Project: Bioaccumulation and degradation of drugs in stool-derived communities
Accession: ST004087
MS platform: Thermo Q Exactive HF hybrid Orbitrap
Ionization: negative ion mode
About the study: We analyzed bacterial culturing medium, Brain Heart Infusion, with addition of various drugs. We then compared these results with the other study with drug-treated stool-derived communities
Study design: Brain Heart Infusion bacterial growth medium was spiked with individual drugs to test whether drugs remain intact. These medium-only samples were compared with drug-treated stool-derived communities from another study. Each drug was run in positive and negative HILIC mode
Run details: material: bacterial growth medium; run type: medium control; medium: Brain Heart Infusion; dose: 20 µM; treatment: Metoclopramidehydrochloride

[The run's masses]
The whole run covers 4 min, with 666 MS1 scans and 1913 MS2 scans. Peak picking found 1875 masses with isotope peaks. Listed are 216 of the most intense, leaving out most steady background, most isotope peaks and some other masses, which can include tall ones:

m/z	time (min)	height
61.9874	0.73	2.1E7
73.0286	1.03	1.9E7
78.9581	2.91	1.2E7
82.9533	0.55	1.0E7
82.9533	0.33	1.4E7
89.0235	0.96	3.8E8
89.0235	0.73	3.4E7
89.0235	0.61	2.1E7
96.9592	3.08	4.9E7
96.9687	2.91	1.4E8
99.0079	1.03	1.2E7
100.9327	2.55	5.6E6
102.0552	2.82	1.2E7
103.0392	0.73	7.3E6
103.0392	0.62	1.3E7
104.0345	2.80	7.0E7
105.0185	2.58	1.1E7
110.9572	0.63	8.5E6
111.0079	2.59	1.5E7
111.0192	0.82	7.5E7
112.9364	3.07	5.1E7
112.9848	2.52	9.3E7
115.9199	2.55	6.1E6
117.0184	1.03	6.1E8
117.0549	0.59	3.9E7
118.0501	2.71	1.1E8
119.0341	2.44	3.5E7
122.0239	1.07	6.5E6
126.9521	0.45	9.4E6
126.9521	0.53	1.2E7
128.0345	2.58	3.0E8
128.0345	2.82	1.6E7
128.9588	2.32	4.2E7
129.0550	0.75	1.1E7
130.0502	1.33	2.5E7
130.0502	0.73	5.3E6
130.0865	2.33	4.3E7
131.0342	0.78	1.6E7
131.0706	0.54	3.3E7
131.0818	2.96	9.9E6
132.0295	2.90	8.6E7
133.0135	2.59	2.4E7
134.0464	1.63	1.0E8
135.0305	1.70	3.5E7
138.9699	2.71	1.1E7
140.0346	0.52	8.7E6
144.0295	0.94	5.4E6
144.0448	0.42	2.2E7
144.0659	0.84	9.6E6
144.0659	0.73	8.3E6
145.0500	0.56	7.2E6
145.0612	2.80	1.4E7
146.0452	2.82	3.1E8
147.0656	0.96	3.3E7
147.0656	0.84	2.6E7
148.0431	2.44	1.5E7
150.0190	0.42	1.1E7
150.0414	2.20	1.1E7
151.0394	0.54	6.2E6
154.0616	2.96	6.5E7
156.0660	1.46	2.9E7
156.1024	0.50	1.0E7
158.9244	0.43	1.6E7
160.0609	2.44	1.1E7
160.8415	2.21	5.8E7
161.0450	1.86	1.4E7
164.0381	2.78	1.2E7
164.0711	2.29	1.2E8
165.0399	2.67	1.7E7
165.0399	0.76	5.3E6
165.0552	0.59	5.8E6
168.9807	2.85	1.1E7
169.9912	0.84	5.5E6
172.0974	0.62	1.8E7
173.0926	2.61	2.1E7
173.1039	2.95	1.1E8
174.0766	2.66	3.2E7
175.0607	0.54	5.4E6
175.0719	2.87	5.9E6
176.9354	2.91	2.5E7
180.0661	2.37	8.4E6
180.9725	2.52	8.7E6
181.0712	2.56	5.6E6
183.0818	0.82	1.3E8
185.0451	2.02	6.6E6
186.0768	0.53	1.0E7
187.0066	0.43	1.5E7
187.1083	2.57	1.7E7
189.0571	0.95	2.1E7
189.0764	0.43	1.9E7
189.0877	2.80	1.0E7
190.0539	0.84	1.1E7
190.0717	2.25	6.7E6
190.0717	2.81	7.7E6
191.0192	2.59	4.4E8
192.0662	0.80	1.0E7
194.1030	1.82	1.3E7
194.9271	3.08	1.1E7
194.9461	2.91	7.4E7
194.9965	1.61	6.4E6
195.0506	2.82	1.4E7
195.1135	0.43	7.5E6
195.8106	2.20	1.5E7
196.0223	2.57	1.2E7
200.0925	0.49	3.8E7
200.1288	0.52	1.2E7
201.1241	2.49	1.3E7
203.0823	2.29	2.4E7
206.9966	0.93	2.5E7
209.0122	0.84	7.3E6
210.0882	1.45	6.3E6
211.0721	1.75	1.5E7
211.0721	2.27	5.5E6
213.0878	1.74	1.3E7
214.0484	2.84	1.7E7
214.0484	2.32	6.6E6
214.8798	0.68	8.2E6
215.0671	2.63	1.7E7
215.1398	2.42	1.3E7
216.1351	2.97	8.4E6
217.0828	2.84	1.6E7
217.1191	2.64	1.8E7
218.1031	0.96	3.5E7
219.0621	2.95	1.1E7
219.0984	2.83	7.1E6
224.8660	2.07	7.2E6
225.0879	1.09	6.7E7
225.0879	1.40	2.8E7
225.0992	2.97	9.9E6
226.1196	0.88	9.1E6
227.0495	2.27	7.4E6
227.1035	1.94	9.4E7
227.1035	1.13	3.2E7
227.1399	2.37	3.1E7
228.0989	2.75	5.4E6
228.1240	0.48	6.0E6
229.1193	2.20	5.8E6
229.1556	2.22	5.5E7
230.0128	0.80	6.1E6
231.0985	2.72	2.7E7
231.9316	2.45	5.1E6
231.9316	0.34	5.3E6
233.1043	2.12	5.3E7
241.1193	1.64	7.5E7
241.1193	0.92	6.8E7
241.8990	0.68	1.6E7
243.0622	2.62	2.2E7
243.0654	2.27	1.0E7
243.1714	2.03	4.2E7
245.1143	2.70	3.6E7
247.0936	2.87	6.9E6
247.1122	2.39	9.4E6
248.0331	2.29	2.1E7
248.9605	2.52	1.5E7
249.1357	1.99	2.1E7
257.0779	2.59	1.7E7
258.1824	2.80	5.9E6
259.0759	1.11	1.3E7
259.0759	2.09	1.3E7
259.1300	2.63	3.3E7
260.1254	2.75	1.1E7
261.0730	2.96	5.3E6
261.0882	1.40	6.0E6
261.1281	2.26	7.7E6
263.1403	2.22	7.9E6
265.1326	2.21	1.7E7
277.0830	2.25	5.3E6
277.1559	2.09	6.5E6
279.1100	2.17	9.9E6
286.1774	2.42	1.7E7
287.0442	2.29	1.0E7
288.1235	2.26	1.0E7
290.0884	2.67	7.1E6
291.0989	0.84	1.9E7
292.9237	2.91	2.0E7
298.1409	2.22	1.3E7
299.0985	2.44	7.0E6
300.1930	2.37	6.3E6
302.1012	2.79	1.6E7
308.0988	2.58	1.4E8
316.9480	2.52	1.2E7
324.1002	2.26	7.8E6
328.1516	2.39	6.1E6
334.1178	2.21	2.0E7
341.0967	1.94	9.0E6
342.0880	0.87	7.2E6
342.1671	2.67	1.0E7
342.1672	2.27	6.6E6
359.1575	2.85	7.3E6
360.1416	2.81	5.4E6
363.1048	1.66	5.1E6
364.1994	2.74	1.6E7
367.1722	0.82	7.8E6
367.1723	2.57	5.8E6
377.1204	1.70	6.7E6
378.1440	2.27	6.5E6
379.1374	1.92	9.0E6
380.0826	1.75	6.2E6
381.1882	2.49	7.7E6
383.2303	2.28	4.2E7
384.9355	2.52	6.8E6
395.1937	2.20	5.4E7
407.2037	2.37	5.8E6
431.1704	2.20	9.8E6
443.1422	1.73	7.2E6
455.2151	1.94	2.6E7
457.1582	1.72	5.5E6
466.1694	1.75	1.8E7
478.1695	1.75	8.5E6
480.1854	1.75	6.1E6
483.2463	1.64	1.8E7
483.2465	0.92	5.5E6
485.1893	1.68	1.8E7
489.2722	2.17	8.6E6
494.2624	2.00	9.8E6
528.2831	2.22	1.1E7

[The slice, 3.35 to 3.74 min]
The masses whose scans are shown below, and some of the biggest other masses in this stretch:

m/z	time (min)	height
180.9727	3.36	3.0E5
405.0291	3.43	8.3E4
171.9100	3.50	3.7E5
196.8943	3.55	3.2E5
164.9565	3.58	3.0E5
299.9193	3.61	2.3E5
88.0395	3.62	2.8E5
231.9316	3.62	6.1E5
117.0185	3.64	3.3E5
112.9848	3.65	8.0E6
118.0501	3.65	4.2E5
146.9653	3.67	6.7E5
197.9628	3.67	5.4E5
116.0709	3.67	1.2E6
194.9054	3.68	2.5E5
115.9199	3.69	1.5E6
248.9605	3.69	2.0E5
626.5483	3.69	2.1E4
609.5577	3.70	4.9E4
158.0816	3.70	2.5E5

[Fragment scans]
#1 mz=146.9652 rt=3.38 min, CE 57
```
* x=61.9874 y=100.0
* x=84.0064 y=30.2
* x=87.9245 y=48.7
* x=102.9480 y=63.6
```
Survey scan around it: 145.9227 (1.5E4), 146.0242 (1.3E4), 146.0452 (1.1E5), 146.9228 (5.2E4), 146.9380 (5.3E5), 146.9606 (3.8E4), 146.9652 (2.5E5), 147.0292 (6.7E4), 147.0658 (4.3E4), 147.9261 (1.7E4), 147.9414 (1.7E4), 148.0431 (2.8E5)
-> Reads as inorganic or metal-containing ion. The spectrum may be mixed.

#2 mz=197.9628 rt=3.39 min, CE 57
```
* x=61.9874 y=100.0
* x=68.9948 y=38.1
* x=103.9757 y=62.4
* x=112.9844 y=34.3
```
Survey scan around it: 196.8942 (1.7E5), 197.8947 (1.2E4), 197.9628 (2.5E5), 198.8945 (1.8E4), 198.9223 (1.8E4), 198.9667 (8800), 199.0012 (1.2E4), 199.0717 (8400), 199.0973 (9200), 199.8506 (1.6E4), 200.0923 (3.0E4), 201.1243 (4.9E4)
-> Probably not a sample metabolite as such: salt cluster ion, C2NO5F3Na-.

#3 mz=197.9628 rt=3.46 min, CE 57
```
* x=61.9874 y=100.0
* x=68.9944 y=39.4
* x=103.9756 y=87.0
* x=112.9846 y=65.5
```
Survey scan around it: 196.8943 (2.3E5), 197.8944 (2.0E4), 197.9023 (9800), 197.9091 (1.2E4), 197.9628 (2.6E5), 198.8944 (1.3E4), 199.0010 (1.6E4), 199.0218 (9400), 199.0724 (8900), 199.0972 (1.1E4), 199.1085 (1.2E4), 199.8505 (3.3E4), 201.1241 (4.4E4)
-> Probably not a sample metabolite as such: salt cluster ion, C2NO5F3Na-.

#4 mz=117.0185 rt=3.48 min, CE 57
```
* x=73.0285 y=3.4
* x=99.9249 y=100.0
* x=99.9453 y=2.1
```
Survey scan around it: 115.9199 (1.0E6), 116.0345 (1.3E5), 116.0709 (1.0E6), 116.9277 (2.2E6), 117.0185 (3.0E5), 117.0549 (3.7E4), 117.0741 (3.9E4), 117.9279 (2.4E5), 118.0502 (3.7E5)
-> The ion is C4H5O4-. The spectrum may be mixed.

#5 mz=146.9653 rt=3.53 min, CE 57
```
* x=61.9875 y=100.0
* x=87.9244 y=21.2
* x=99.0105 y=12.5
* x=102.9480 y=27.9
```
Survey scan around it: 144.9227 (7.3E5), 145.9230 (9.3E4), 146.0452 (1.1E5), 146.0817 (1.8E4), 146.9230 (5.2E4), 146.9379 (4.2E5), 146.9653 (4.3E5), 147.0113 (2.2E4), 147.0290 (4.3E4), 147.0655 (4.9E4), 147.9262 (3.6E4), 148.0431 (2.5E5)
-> Reads as inorganic or metal-containing ion. This scan alone may not settle the call. The spectrum may be mixed.

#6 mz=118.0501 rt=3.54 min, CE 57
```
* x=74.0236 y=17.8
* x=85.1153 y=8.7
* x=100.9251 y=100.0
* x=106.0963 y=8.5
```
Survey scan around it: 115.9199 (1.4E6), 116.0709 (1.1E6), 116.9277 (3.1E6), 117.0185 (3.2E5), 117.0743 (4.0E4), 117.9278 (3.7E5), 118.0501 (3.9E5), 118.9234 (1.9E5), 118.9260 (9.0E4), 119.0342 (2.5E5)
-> Best ion formula, uncertain: C4H8NO3-. The spectrum may be mixed.

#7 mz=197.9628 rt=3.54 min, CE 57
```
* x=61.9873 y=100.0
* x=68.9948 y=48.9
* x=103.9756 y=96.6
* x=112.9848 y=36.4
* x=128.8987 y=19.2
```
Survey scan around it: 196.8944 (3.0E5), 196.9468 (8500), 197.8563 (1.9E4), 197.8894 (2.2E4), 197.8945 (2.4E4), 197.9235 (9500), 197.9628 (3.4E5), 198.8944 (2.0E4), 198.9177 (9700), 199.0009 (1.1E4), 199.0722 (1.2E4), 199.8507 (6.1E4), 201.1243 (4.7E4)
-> Probably not a sample metabolite as such: salt cluster ion, C2NO5F3Na-.

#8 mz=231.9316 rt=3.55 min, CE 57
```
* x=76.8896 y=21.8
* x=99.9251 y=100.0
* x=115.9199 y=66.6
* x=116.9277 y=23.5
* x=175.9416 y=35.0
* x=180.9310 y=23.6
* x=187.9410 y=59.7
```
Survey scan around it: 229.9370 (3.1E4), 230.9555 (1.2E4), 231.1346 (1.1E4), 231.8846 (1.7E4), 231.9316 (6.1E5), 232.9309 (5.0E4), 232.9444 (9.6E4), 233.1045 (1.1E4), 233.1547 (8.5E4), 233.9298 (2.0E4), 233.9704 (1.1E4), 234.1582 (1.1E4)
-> Reads as inorganic or metal-containing ion.

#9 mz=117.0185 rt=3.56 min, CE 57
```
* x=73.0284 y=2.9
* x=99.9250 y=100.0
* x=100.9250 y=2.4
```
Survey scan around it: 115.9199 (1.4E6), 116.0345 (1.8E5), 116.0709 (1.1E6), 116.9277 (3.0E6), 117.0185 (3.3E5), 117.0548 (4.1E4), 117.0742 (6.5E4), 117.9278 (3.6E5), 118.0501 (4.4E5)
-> The ion is C4H5O4-. The spectrum may be mixed.

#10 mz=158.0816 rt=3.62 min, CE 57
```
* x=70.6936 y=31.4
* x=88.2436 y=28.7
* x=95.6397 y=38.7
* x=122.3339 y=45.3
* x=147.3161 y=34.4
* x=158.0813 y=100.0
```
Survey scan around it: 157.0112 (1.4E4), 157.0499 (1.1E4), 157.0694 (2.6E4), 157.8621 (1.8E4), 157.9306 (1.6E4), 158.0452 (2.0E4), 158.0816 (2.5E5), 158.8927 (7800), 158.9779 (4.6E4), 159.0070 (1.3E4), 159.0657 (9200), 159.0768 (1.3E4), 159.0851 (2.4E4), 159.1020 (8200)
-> Best ion formula, uncertain: C7H12NO3-. This scan alone may not settle the call. Some main peaks are unassigned, so the spectrum may be mixed.

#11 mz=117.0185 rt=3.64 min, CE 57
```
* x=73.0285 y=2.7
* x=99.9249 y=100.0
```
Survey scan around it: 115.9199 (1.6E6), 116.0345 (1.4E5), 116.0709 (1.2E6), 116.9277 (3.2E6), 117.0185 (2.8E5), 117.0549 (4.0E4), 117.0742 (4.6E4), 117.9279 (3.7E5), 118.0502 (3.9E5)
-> The ion is C4H5O4-. The spectrum may be mixed.

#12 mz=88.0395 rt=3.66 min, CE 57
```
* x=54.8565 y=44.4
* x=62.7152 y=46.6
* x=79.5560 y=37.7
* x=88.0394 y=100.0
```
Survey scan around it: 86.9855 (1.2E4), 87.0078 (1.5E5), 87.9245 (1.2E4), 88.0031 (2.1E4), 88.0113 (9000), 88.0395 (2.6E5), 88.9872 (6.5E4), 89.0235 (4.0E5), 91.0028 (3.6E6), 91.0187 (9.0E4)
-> Best ion formula, uncertain: C3H6NO2-. Possibly formed in the source. Some main peaks are unassigned, so the spectrum may be mixed.

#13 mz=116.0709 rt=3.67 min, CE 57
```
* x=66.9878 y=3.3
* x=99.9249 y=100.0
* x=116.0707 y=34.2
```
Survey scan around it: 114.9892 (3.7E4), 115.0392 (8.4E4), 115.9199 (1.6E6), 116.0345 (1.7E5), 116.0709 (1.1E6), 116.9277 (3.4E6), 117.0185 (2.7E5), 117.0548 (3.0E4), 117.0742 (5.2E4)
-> The ion is C5H10NO2-. This scan alone may not settle the call. The spectrum may be mixed.

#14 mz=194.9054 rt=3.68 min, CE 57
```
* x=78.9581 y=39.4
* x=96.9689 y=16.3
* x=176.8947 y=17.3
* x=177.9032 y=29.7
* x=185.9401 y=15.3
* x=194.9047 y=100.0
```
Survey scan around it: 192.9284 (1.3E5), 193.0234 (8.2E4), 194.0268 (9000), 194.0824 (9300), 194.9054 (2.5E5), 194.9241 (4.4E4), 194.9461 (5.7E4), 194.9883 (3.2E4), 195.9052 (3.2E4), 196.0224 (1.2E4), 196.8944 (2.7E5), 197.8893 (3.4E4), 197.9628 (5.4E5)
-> Reads as inorganic or metal-containing ion.

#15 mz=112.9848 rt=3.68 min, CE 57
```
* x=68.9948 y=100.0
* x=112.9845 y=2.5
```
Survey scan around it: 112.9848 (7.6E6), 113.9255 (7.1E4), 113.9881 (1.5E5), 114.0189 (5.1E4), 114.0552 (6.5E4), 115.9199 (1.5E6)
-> Likely Trifluoroacetic acid, O=C(O)C(F)(F)F (C2HF3O2, [M-H]-). This scan alone may not settle the call.
Structure candidates for C2HF3O2 [M-H]-, most likely first: Trifluoroacetic acid, O=C(O)C(F)(F)F: 0.77 | not listed: 0.23

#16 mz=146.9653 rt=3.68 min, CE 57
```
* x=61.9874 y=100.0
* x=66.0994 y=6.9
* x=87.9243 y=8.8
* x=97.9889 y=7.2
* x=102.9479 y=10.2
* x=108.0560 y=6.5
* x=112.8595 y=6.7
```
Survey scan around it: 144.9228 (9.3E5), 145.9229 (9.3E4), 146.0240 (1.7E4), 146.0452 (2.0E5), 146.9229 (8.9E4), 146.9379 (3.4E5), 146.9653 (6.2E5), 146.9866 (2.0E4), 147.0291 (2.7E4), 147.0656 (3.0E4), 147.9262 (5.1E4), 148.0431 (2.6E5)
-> Reads as inorganic or metal-containing ion. This scan alone may not settle the call.

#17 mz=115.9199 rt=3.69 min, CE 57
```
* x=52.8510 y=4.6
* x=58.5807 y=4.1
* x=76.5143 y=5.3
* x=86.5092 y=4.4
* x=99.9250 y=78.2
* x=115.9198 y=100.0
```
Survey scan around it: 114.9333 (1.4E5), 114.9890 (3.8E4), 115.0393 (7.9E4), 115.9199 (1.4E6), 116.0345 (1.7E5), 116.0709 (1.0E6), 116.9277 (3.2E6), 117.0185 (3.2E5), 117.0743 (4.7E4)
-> Reads as inorganic or metal-containing ion. This scan alone may not settle the call. The spectrum may be mixed.

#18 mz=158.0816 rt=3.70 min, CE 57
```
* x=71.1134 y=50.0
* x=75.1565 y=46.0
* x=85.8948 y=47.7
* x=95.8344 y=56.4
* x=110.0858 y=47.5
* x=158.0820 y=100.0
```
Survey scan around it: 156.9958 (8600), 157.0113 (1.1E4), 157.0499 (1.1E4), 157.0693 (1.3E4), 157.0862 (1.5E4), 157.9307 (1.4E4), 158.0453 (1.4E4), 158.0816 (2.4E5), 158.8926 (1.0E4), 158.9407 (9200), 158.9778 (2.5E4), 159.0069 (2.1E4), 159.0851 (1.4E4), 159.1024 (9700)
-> Best ion formula, uncertain: C7H12NO3-. This scan alone may not settle the call. Some main peaks are unassigned, so the spectrum may be mixed.

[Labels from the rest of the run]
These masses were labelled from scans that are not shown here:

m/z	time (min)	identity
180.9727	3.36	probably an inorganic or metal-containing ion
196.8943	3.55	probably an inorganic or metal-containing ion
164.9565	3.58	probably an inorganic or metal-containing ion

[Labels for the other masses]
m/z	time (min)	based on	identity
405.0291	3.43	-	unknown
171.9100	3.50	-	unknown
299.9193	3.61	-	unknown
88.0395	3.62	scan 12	tentatively C3H6NO2- (the spectrum may be mixed)
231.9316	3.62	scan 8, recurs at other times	probably an inorganic or metal-containing ion (perhaps background, or a peak's tail)
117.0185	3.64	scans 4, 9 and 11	probably C4H5O4- (the spectrum may be mixed)
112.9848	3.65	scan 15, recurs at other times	likely Trifluoroacetic acid, C2HF3O2 [M-H]-, usually a lab contaminant (perhaps background, or a peak's tail)
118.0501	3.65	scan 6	tentatively C4H8NO3- (the spectrum may be mixed)
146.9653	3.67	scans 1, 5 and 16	probably an inorganic or metal-containing ion
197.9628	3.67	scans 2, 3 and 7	probably a salt cluster ion
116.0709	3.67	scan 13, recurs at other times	probably C5H10NO2- (the spectrum may be mixed) (perhaps background, or a peak's tail)
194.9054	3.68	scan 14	probably an inorganic or metal-containing ion
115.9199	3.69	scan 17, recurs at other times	probably an inorganic or metal-containing ion (perhaps background, or a peak's tail)
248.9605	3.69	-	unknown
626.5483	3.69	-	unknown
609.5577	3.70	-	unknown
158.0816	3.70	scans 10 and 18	tentatively C7H12NO3- (the spectrum may be mixed)